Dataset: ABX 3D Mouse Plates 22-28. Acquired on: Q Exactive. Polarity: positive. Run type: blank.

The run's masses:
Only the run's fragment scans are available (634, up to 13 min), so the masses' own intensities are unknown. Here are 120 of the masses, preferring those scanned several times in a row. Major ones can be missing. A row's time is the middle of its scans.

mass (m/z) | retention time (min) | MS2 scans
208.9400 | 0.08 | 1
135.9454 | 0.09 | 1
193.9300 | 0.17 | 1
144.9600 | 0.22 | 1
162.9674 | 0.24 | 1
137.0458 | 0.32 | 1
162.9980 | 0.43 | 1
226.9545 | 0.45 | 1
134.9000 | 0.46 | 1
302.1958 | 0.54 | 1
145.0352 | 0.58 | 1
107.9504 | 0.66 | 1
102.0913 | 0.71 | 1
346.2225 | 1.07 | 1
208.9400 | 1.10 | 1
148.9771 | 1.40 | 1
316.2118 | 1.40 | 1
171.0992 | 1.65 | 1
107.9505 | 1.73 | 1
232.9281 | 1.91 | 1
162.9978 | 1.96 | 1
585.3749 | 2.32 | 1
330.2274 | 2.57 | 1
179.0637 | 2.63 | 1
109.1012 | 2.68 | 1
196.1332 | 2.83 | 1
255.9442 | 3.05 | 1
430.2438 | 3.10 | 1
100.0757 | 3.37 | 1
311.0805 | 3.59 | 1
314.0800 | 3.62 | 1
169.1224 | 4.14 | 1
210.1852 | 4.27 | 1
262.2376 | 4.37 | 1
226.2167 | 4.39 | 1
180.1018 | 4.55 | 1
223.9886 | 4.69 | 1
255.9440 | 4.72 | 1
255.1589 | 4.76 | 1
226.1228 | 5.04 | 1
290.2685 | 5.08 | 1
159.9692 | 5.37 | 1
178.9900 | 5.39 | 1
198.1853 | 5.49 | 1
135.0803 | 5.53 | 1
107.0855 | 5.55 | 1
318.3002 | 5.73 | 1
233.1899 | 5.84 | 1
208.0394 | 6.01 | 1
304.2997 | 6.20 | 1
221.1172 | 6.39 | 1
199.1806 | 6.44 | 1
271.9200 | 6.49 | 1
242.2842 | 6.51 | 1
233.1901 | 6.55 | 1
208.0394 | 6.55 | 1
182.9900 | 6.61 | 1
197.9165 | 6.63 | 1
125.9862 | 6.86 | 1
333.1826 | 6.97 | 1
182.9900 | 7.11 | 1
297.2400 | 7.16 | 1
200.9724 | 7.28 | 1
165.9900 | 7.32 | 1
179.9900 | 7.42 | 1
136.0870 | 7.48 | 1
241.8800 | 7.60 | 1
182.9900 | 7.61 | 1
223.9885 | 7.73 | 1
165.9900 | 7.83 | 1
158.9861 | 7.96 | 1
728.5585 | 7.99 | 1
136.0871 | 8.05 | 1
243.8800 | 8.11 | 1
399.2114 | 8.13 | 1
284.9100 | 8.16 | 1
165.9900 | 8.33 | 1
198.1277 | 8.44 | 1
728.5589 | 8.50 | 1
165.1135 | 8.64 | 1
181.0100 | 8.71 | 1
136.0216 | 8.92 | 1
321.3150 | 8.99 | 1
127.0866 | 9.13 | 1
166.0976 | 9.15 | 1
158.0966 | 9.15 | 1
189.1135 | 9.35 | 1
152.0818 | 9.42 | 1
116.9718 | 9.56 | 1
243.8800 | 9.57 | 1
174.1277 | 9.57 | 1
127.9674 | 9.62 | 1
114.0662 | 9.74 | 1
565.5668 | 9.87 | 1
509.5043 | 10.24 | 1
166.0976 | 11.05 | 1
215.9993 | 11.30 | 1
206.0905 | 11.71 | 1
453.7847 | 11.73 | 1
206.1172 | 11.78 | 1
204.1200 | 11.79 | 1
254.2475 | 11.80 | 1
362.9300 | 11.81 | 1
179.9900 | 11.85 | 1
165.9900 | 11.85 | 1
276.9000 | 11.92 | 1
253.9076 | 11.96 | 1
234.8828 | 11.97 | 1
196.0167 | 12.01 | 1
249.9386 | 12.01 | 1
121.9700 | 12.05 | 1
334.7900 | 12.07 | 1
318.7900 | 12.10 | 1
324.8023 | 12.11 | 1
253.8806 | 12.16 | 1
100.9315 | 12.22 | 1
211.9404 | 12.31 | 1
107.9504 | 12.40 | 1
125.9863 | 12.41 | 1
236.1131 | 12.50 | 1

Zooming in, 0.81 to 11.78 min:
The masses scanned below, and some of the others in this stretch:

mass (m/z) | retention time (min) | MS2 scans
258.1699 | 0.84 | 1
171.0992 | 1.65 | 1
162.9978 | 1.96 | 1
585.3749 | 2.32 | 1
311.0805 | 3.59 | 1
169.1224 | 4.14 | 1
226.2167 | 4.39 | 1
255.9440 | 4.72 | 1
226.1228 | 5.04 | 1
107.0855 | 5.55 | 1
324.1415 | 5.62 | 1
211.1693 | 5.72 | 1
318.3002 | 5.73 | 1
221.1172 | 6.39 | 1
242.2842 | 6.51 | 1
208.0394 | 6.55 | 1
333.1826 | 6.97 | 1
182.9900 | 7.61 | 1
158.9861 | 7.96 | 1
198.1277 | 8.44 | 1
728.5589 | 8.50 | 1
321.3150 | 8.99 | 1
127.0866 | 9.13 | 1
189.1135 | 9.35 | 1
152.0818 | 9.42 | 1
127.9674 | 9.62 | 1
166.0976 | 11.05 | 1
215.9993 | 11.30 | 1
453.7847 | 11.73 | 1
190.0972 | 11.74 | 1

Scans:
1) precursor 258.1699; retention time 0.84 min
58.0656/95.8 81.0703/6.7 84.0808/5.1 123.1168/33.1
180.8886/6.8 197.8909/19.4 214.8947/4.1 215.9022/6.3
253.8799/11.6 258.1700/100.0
Assigned ions: 123.1168 C9H15+, 81.0703 C6H9+, 58.0656 C3H8N+. C13H24NO4+; most likely C13H23NO4 as [M+H]+. No structure assigned.
Structure candidates for C13H23NO4 [M+H]+, most likely first:
4-oxo-4-(2,2,6,6-tetramethylpiperidin-4-yl)oxybutanoic acid, CC1(C)CC(OC(=O)CCC(=O)O)CC(C)(C)N1 (0.39)
COC(=O)CC(=O)OC1CC(C)(C)NC(C)(C)C1 (0.07)
none of these (0.54)

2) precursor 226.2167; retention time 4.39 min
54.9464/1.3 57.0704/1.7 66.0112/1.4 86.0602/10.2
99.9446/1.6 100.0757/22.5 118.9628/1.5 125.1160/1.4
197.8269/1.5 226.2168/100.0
Fragment formulas: 100.0757 C5H10NO+, 86.0602 C4H8NO+. Ion formula C14H28NO+; adduct and structure open.

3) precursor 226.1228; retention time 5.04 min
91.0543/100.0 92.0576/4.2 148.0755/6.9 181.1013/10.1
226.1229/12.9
Peaks explained: 181.1013 C14H13+, 148.0755 C9H10NO+, 91.0543 C7H7+. Ion formula C15H16NO+; adduct and structure open.

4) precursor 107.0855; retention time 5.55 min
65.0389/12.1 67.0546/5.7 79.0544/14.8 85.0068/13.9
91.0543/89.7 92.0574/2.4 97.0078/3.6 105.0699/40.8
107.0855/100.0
Fragments: 91.0543 C7H7+, 79.0544 C6H7+. Ion formula C8H11+; adduct and structure open.
Structure candidates for C8H12O [M+H-H2O]+, most likely first:
2,5-dimethylcyclohexa-2,4-dien-1-ol, CC1=CC=C(C)C(O)C1 (0.07)
1,5-dimethylcyclohexa-2,4-dien-1-ol, CC1=CC=CC(C)(O)C1 (0.06)
1,4-dimethylcyclohexa-2,4-dien-1-ol, CC1=CCC(C)(O)C=C1 (0.05)
none of these (0.82)

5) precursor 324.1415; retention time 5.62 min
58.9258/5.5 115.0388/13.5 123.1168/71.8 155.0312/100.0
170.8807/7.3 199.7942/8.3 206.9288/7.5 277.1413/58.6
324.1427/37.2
C14H23NNaO6+; most likely C14H23NO6 as [M+Na]+. No structure assigned. Likely class: Fatty Acyls.

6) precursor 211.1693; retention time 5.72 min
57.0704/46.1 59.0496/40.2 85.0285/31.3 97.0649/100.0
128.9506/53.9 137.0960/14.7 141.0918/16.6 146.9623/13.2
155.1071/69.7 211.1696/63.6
Peaks explained: 155.1071 C9H15O2+, 97.0649 C6H9O+, 59.0496 C3H7O+, 57.0704 C4H9+. C13H23O2+; most likely C13H22O2 as [M+H]+. No structure assigned.

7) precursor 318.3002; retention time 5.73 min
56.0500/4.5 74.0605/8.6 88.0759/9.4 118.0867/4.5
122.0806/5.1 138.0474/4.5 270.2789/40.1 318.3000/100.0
Fragment formulas: 270.2789 C17H36NO+, 122.0806 C4H12NO3+, 118.0867 C5H12NO2+, 88.0759 C4H10NO+, 74.0605 C3H8NO+, 56.0500 C3H6N+. Ion formula C18H40NO3+; adduct and structure open.
Structure candidates for C18H39NO3 [M+H]+, most likely first:
N,N-bis(2-hydroxyethyl)tetradecan-1-amine oxide, CCCCCCCCCCCCCC[N+]([O-])(CCO)CCO (0.27)
none of these (0.73)

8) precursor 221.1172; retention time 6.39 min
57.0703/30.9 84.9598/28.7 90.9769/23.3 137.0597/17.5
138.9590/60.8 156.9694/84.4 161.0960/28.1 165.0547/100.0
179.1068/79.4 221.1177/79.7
Fragments: 179.1068 C11H15O2+, 165.0547 C9H9O3+, 57.0703 C4H9+. Ion formula C13H17O3+; adduct and structure open.
Structure candidates for C13H16O3 [M+H]+, most likely first:
1-(5-Acetyl-2-hydroxyphenyl)-3-methylbutan-1-one, CC(=O)c1ccc(O)c(C(=O)CC(C)C)c1 (0.12)
none of these (0.88)

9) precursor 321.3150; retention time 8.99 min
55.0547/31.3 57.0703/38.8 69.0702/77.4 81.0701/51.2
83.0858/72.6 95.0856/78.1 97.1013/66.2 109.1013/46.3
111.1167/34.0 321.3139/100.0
Fragments: 109.1013 C8H13+, 97.1013 C7H13+, 95.0856 C7H11+, 83.0858 C6H11+, 81.0701 C6H9+, 69.0702 C5H9+. Ion formula C22H41O+; adduct and structure open. Likely class: Fatty Acyls.

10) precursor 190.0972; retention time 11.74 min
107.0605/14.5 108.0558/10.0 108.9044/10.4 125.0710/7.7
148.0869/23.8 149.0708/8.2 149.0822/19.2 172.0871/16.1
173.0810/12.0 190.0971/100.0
Ion formula C10H12N3O+; adduct and structure open.

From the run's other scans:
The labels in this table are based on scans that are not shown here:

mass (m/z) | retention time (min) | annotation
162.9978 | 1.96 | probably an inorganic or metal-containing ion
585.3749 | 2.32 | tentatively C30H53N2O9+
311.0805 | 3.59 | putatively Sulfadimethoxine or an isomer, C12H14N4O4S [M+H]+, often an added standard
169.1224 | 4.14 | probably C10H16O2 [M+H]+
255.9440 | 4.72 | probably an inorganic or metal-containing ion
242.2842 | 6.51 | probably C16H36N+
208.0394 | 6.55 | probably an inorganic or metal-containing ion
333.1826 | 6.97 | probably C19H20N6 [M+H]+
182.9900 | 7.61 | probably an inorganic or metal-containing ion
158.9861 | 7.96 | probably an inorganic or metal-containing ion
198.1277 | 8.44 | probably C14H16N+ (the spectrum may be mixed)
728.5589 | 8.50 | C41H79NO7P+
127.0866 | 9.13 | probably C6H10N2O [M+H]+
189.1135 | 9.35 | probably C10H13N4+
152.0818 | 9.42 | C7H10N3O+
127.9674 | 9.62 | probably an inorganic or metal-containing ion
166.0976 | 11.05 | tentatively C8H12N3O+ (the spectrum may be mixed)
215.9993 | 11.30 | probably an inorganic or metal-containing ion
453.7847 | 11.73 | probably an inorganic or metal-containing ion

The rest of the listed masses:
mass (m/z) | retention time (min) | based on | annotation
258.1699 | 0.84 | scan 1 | probably C13H23NO4 [M+H]+
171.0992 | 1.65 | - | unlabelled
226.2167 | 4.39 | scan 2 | C14H28NO+
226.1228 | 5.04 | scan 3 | C15H16NO+
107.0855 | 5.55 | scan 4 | C8H11+
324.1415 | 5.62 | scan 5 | probably C14H23NO6 [M+Na]+
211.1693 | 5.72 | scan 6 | probably C13H22O2 [M+H]+
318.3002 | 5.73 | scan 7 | C18H40NO3+
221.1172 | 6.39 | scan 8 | C13H17O3+
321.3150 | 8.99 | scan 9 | C22H41O+
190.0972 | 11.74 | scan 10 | C10H12N3O+